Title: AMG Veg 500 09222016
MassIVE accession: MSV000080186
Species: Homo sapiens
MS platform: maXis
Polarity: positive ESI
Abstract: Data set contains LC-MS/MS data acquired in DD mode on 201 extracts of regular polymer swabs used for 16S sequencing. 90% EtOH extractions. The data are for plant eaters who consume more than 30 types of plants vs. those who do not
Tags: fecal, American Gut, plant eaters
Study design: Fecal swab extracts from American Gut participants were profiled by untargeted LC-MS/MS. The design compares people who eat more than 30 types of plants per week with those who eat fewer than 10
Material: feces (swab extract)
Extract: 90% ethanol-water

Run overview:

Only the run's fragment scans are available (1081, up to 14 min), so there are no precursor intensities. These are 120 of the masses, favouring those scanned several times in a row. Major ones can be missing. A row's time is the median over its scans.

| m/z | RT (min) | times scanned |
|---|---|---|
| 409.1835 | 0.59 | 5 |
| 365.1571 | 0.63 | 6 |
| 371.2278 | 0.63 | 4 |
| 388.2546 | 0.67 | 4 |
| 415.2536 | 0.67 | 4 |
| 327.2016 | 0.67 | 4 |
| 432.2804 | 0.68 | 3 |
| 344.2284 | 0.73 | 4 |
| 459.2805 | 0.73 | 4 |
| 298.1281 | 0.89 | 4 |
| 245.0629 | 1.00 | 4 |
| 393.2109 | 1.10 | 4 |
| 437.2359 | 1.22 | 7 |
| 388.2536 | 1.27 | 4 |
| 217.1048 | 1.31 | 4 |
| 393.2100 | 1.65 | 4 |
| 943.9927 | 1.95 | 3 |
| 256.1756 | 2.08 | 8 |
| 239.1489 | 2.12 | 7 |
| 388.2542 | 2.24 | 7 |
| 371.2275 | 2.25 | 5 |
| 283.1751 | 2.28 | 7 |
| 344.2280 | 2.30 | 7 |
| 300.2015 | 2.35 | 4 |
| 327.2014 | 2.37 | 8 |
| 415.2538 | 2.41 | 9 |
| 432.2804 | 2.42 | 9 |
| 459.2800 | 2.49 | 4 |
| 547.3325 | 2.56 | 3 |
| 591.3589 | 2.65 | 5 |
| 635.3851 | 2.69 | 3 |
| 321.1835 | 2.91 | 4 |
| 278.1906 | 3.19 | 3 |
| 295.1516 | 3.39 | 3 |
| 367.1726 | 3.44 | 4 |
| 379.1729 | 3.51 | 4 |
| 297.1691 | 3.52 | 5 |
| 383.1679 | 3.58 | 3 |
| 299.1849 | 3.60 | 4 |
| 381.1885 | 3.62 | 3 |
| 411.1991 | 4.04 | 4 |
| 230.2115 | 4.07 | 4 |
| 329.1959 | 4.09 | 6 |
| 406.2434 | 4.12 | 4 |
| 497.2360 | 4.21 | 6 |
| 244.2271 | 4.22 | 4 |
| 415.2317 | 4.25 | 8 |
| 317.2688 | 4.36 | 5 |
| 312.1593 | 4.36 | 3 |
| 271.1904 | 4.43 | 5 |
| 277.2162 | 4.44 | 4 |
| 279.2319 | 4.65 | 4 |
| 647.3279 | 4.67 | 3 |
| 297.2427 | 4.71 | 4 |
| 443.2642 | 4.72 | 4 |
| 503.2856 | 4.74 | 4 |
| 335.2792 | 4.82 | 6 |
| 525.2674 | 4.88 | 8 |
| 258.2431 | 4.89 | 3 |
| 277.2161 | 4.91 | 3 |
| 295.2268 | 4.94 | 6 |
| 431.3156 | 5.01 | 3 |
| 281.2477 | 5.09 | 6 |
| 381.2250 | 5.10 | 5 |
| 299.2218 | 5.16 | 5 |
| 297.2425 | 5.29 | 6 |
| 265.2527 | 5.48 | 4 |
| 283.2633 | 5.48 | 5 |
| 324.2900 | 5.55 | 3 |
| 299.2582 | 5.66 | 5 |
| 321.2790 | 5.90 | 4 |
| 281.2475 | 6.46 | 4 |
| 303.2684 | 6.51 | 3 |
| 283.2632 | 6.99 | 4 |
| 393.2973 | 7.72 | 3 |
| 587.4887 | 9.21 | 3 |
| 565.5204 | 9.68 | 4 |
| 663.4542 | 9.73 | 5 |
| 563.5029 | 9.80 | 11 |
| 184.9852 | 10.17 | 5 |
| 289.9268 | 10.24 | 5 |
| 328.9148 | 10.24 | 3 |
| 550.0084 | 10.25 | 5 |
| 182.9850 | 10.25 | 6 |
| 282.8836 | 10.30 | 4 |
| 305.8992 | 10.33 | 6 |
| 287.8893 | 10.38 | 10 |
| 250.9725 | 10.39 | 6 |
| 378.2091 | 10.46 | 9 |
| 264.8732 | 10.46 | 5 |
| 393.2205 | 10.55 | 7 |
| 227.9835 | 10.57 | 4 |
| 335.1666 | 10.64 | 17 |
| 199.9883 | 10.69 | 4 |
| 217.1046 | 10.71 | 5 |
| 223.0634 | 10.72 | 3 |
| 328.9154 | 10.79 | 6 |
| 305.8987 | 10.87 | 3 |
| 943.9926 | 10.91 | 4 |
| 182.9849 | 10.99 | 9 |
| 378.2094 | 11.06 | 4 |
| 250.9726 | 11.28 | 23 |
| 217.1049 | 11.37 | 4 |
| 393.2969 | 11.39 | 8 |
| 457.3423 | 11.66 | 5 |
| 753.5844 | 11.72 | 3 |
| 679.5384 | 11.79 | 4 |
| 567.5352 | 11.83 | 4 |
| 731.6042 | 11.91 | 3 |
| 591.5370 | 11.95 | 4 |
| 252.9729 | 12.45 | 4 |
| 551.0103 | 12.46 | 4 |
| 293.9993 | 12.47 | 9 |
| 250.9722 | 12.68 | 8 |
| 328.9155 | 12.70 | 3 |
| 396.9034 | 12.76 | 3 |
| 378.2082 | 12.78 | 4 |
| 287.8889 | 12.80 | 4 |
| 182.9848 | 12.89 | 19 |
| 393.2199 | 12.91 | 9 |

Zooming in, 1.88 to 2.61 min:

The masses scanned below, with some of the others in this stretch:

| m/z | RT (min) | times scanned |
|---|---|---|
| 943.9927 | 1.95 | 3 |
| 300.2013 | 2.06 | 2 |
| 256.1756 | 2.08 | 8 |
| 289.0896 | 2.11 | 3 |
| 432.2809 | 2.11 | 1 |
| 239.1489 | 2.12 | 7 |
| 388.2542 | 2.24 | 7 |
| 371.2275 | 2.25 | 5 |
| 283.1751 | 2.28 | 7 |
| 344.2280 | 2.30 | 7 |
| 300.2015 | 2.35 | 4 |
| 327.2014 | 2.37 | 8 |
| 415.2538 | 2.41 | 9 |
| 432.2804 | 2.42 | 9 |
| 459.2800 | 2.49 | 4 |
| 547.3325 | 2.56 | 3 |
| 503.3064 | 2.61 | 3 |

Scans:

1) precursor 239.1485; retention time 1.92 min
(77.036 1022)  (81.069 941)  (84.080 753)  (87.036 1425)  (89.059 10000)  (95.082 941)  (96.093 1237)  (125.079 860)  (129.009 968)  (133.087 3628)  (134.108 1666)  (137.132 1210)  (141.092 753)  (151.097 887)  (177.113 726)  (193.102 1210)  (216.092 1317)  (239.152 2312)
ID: The ion is C10H23O6+. A better scan would help confirm this.

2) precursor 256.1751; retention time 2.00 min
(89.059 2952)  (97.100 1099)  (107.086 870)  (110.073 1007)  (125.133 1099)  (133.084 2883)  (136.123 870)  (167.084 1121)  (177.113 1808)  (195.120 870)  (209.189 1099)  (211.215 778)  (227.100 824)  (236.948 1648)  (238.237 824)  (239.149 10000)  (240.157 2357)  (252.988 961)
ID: Ion formula probably C10H26NO6+. This ion alone may not settle the call.

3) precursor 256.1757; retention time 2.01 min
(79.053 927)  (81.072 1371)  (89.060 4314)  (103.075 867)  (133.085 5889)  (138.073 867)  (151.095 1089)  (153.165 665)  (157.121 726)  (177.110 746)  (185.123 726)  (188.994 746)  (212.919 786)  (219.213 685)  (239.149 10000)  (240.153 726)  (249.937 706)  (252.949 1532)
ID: The ion is C10H26NO6+. This ion alone may not settle the call.
Peak assignments: m/z 239.149 C10H23O6+; m/z 157.121 C9H17O2+; m/z 133.085 C6H13O3+; m/z 103.075 C5H11O2+; m/z 89.060 C4H9O2+; m/z 79.053 C6H7+

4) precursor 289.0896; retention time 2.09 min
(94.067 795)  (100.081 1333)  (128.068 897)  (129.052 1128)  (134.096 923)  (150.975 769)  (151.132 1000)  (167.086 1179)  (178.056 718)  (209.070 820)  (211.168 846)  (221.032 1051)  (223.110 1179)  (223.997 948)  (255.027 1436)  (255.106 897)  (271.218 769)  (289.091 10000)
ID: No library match. No formula scored well.

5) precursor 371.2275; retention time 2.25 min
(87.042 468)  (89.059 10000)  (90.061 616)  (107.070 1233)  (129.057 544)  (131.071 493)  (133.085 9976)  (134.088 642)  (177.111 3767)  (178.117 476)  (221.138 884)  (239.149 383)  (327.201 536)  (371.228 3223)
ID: The ion is C16H35O9+.
Peak assignments: m/z 371.228 C16H35O9+ precursor; m/z 327.201 C14H31O8+; m/z 221.138 C10H21O5+; m/z 177.111 C8H17O4+; m/z 133.085 C6H13O3+; m/z 107.070 C4H11O3+; m/z 89.059 C4H9O2+

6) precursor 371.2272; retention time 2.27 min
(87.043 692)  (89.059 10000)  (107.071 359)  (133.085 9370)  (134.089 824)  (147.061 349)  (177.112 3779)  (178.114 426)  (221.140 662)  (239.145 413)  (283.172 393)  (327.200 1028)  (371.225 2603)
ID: Likely Octaethylene glycol, OCCOCCOCCOCCOCCOCCOCCOCCO (C16H34O9, [M+H]+).
Peak assignments: m/z 371.225 C16H35O9+ precursor; m/z 327.200 C14H31O8+; m/z 133.085 C6H13O3+ (*CCOCCOCCO); m/z 89.059 C4H9O2+ (*CCOCCO); m/z 87.043 C4H7O2+
Ranked candidates for C16H34O9 [M+H]+: Octaethylene glycol, OCCOCCOCCOCCOCCOCCOCCOCCO: 90%; something else: 10%

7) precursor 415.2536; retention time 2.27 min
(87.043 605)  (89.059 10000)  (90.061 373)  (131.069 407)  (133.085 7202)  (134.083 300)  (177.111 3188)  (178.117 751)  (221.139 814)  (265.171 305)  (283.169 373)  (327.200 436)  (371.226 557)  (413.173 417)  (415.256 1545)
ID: The ion is C18H39O10+.
Peak assignments: m/z 415.256 C18H39O10+ precursor; m/z 371.226 C16H35O9+; m/z 327.200 C14H31O8+; m/z 177.111 C8H17O4+; m/z 133.085 C6H13O3+; m/z 89.059 C4H9O2+

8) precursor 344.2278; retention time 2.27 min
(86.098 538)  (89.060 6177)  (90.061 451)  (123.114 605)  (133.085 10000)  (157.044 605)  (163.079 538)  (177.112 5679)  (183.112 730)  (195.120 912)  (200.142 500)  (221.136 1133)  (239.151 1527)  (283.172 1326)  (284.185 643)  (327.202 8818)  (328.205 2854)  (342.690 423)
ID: Likely heptaethylene glycol, OCCOCCOCCOCCOCCOCCOCCO (C14H30O8, [M+NH4]+). A better scan would help confirm this.
Peak assignments: m/z 239.151 C13H21NO3+•; m/z 177.112 C8H17O4+ (*CCOCCOCCOCCO); m/z 133.085 C6H13O3+ (*CCOCCOCCO); m/z 89.060 C4H9O2+ (*CCOCCO)
Ranked candidates for C14H30O8 [M+NH4]+: heptaethylene glycol, OCCOCCOCCOCCOCCOCCOCCO: 84%; something else: 16%

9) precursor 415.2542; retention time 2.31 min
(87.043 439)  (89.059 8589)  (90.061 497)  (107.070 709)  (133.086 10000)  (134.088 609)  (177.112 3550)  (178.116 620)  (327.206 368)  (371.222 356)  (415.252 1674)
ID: Neutral formula C18H38O10 ([M+H]+); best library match Nonaethylene glycol, SMILES OCCOCCOCCOCCOCCOCCOCCOCCOCCO.
Peak assignments: m/z 415.252 C18H39O10+ precursor; m/z 177.112 C8H17O4+ (*CCOCCOCCOCCO); m/z 133.086 C6H13O3+ (*CCOCCOCCO); m/z 107.070 C4H11O3+ (*OCCOCCO); m/z 89.059 C4H9O2+ (*CCOCCO); m/z 87.043 C4H7O2+

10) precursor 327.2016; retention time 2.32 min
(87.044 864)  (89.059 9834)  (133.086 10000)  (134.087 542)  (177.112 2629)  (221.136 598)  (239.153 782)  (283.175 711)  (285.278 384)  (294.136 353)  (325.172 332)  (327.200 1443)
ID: Comes out with scan 8, and together they fit one molecule, C14H30O8, as [M+NH4]+ there and [M+H]+ here. heptaethylene glycol, OCCOCCOCCOCCOCCOCCOCCO or a close isomer (C14H30O8, [M+H]+).
Peak assignments: m/z 327.200 C14H31O8+ precursor; m/z 177.112 C8H17O4+; m/z 133.086 C6H13O3+; m/z 89.059 C4H9O2+; m/z 87.044 C4H7O2+
Ranked candidates for C14H30O8 [M+H]+: heptaethylene glycol, OCCOCCOCCOCCOCCOCCOCCO: 49%; something else: 51%

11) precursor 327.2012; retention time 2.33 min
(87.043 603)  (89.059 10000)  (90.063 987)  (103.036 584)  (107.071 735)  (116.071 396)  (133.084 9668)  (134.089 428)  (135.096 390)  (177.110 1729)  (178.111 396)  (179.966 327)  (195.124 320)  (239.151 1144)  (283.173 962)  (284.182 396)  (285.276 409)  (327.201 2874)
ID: Appears at about the same time as scan 8, and together they fit one molecule, C14H30O8, as [M+NH4]+ there and [M+H]+ here. Best structure, with high confidence: heptaethylene glycol, OCCOCCOCCOCCOCCOCCOCCO (C14H30O8, [M+H]+). Likely class: Organooxygen compounds. A better scan would help confirm this.
Peak assignments: m/z 327.201 C14H31O8+ precursor; m/z 177.110 C8H17O4+ (*CCOCCOCCOCCO); m/z 133.084 C6H13O3+ (*CCOCCOCCO); m/z 89.059 C4H9O2+ (*CCOCCO); m/z 87.043 C4H7O2+
Ranked candidates for C14H30O8 [M+H]+: heptaethylene glycol, OCCOCCOCCOCCOCCOCCOCCO: 93%; something else: 7%

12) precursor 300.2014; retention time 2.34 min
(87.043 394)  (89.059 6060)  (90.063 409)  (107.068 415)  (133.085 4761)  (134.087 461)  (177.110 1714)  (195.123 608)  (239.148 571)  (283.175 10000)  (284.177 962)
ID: The ion is C12H30NO7+.

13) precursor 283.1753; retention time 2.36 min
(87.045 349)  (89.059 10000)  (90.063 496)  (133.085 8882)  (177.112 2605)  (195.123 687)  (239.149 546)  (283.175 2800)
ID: [M+H]+ of Hexaethylene glycol (C12H26O7); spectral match. OCCOCCOCCOCCOCCOCCO.
Peak assignments: m/z 283.175 C12H27O7+ precursor; m/z 177.112 C8H17O4+ (*CCOCCOCCOCCO); m/z 133.085 C6H13O3+ (*CCOCCOCCO); m/z 89.059 C4H9O2+ (*CCOCCO); m/z 87.045 C4H7O2+

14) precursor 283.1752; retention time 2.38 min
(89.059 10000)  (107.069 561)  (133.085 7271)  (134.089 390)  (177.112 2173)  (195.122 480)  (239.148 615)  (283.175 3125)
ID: Neutral formula C12H26O7 ([M+H]+); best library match Hexaethylene glycol, SMILES OCCOCCOCCOCCOCCOCCO.
Peak assignments: m/z 283.175 C12H27O7+ precursor; m/z 239.148 C10H23O6+; m/z 195.122 C8H19O5+ (*OCCOCCOCCOCCO); m/z 177.112 C8H17O4+ (*CCOCCOCCOCCO); m/z 133.085 C6H13O3+ (*CCOCCOCCO); m/z 89.059 C4H9O2+ (*CCOCCO)

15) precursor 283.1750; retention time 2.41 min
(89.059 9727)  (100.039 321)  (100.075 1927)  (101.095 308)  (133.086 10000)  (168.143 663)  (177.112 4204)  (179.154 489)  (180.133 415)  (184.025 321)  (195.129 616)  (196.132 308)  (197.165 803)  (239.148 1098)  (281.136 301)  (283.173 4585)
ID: Tentatively Hexaethylene glycol, OCCOCCOCCOCCOCCOCCO (C12H26O7, [M+H]+). A better scan would help confirm this.
Peak assignments: m/z 283.173 C12H27O7+ precursor; m/z 239.148 C10H23O6+; m/z 177.112 C8H17O4+; m/z 133.086 C6H13O3+; m/z 89.059 C4H9O2+
Ranked candidates for C12H26O7 [M+H]+: Hexaethylene glycol, OCCOCCOCCOCCOCCOCCO: 52%; something else: 48%

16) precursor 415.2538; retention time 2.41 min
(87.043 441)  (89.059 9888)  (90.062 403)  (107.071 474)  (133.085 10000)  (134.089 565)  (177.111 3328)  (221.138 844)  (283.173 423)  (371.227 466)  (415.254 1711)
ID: The ion is C18H39O10+.
Peak assignments: m/z 415.254 C18H39O10+ precursor; m/z 371.227 C16H35O9+; m/z 221.138 C10H21O5+; m/z 177.111 C8H17O4+; m/z 133.085 C6H13O3+; m/z 107.071 C4H11O3+; m/z 89.059 C4H9O2+; m/z 87.043 C4H7O2+

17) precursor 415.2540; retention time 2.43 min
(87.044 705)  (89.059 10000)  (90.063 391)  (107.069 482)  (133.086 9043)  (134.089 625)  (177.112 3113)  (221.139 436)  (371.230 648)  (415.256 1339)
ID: The ion is C18H39O10+. Likely class: Organooxygen compounds.
Peak assignments: m/z 415.256 C18H39O10+ precursor; m/z 177.112 C8H17O4+; m/z 133.086 C6H13O3+; m/z 107.069 C4H11O3+; m/z 89.059 C4H9O2+; m/z 87.044 C4H7O2+

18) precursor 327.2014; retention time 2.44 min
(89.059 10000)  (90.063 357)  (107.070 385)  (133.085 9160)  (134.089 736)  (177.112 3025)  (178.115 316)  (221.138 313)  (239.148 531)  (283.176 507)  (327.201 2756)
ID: Comes out with scan 8, and the two masses fit one molecule, C14H30O8, as [M+NH4]+ there and [M+H]+ here. That would make the ion C14H31O8+.
Peak assignments: m/z 327.201 C14H31O8+ precursor; m/z 239.148 C10H23O6+; m/z 177.112 C8H17O4+; m/z 133.085 C6H13O3+; m/z 89.059 C4H9O2+

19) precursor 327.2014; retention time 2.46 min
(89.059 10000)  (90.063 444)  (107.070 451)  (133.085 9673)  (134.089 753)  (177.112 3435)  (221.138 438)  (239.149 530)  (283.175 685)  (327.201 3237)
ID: Elutes with scan 8, and together they fit one molecule, C14H30O8, as [M+NH4]+ there and [M+H]+ here. The ion is then C14H31O8+.
Peak assignments: m/z 327.201 C14H31O8+ precursor; m/z 221.138 C10H21O5+; m/z 177.112 C8H17O4+; m/z 133.085 C6H13O3+; m/z 107.070 C4H11O3+; m/z 89.059 C4H9O2+

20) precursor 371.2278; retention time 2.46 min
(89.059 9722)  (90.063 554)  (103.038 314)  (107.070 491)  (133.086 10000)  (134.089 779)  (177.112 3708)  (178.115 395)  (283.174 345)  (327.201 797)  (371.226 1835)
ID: Best structure, with high confidence: Octaethylene glycol, OCCOCCOCCOCCOCCOCCOCCOCCO (C16H34O9, [M+H]+). Likely class: Organooxygen compounds.
Peak assignments: m/z 371.226 C16H35O9+ precursor; m/z 327.201 C14H31O8+; m/z 177.112 C8H17O4+ (*CCOCCOCCOCCO); m/z 133.086 C6H13O3+ (*CCOCCOCCO); m/z 107.070 C4H11O3+ (*OCCOCCO); m/z 89.059 C4H9O2+ (*CCOCCO)
Ranked candidates for C16H34O9 [M+H]+: Octaethylene glycol, OCCOCCOCCOCCOCCOCCOCCOCCO: 91%; something else: 9%

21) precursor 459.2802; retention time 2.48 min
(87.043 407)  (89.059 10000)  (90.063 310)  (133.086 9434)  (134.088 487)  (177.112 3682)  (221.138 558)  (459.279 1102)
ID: Tentative: decaethylene glycol (C20H42O11, [M+H]+), OCCOCCOCCOCCOCCOCCOCCOCCOCCOCCO, or a close isomer.
Peak assignments: m/z 459.279 C20H43O11+ precursor; m/z 221.138 C10H21O5+; m/z 177.112 C8H17O4+; m/z 133.086 C6H13O3+; m/z 89.059 C4H9O2+; m/z 87.043 C4H7O2+

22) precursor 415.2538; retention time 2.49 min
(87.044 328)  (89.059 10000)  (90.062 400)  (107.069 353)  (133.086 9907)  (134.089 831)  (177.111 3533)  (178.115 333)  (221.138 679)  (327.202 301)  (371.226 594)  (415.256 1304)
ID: The ion is C18H39O10+.
Peak assignments: m/z 415.256 C18H39O10+ precursor; m/z 371.226 C16H35O9+; m/z 221.138 C10H21O5+; m/z 177.111 C8H17O4+; m/z 133.086 C6H13O3+; m/z 89.059 C4H9O2+

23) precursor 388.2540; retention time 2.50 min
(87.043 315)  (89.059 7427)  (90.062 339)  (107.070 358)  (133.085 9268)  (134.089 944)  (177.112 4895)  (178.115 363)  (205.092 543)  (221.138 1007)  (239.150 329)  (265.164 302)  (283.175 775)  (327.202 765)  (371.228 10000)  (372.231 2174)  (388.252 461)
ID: This mass peaks at the same time as that of scan 6, and together they fit one molecule, C16H34O9, as [M+H]+ there and [M+NH4]+ here. The ion is then C16H38NO9+.
Peak assignments: m/z 388.252 C16H38NO9+ precursor; m/z 177.112 C8H17O4+; m/z 133.085 C6H13O3+; m/z 89.059 C4H9O2+

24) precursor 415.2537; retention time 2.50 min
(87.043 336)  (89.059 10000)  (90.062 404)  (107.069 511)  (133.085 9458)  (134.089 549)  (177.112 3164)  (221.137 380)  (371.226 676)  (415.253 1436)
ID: The ion is C18H39O10+.
Peak assignments: m/z 415.253 C18H39O10+ precursor; m/z 371.226 C16H35O9+; m/z 177.112 C8H17O4+; m/z 133.085 C6H13O3+; m/z 89.059 C4H9O2+

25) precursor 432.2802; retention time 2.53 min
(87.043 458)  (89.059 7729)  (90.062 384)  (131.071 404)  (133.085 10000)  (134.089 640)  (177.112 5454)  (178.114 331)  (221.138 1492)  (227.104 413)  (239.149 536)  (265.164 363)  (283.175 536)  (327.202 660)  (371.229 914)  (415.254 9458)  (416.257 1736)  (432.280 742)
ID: This mass peaks at the same time as that of scan 9, and the two masses fit one molecule, C18H38O10, as [M+H]+ there and [M+NH4]+ here. Likely Nonaethylene glycol, OCCOCCOCCOCCOCCOCCOCCOCCOCCO (C18H38O10, [M+NH4]+).
Peak assignments: m/z 432.280 C18H42NO10+ precursor; m/z 283.175 C12H27O7+ (*OCCOCCOCCOCCOCCOCCO); m/z 239.149 C10H23O6+ (*OCCOCCOCCOCCOCCO); m/z 221.138 C10H21O5+ (*CCOCCOCCOCCOCCO); m/z 177.112 C8H17O4+ (*CCOCCOCCOCCO); m/z 133.085 C6H13O3+ (*CCOCCOCCO); m/z 89.059 C4H9O2+ (*CCOCCO); m/z 87.043 C4H7O2+
Ranked candidates for C18H38O10 [M+NH4]+: Nonaethylene glycol, OCCOCCOCCOCCOCCOCCOCCOCCOCCO: 86%; something else: 14%

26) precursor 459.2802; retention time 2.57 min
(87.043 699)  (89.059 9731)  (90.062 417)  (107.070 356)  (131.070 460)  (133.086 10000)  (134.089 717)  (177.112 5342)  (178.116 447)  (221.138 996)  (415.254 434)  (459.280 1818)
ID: Neutral formula C20H42O11 ([M+H]+); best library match decaethylene glycol, SMILES OCCOCCOCCOCCOCCOCCOCCOCCOCCOCCO.
Peak assignments: m/z 459.280 C20H43O11+ precursor; m/z 221.138 C10H21O5+ (*CCOCCOCCOCCOCCO); m/z 177.112 C8H17O4+ (*CCOCCOCCOCCO); m/z 133.086 C6H13O3+ (*CCOCCOCCO); m/z 131.070 C6H11O3+; m/z 107.070 C4H11O3+ (*OCCOCCO); m/z 89.059 C4H9O2+ (*CCOCCO); m/z 87.043 C4H7O2+

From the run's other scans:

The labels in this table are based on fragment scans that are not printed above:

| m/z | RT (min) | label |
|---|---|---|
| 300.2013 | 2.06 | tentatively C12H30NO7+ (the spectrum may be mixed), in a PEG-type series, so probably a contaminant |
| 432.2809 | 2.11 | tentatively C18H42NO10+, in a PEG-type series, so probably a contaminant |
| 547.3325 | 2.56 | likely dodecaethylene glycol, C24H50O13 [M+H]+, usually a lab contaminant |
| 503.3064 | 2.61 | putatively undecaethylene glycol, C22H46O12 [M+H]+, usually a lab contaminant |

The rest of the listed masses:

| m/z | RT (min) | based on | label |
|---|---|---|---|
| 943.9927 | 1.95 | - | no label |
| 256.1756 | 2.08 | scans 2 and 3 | tentatively C10H26NO6+, in a PEG-type series, so probably a contaminant |
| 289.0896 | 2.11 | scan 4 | no label |
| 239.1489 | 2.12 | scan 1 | probably C10H23O6+, in a PEG-type series, so probably a contaminant |
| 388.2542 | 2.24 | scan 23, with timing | probably [M+NH4]+ of the molecule that gives 371.2275 (likely Octaethylene glycol), usually a lab contaminant |
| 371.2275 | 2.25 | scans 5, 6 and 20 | likely Octaethylene glycol, C16H34O9 [M+H]+, usually a lab contaminant |
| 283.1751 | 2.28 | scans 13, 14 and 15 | putatively Hexaethylene glycol, C12H26O7 [M+H]+, usually a lab contaminant |
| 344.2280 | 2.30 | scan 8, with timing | probably [M+NH4]+ of the molecule that gives 327.2014 (heptaethylene glycol or an isomer), usually a lab contaminant |
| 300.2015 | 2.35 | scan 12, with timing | probably [M+NH4]+ of the molecule that gives 283.1751 (putatively Hexaethylene glycol), usually a lab contaminant |
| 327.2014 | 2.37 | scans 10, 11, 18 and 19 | heptaethylene glycol or an isomer, C14H30O8 [M+H]+, usually a lab contaminant |
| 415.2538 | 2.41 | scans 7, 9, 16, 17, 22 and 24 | putatively Nonaethylene glycol, C18H38O10 [M+H]+, usually a lab contaminant |
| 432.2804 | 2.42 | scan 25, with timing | probably [M+NH4]+ of the molecule that gives 415.2538 (putatively Nonaethylene glycol), usually a lab contaminant |
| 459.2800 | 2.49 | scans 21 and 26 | putatively decaethylene glycol, C20H42O11 [M+H]+, usually a lab contaminant |

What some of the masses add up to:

- At 2.25 min, 2 masses probably come from one molecule, likely Octaethylene glycol (C16H34O9), usually a lab contaminant: 371.2275 [M+H]+ and 388.2542 [M+NH4]+.
- At 2.28 min, 2 masses probably come from one molecule, putatively Hexaethylene glycol (C12H26O7), usually a lab contaminant: 283.1751 [M+H]+ and 300.2015 [M+NH4]+.
- At 2.37 min, 2 masses probably come from one molecule, heptaethylene glycol or an isomer (C14H30O8), usually a lab contaminant: 327.2014 [M+H]+ and 344.2280 [M+NH4]+.
- At 2.41 min, 2 masses probably come from one molecule, putatively Nonaethylene glycol (C18H38O10), usually a lab contaminant: 415.2538 [M+H]+ and 432.2804 [M+NH4]+.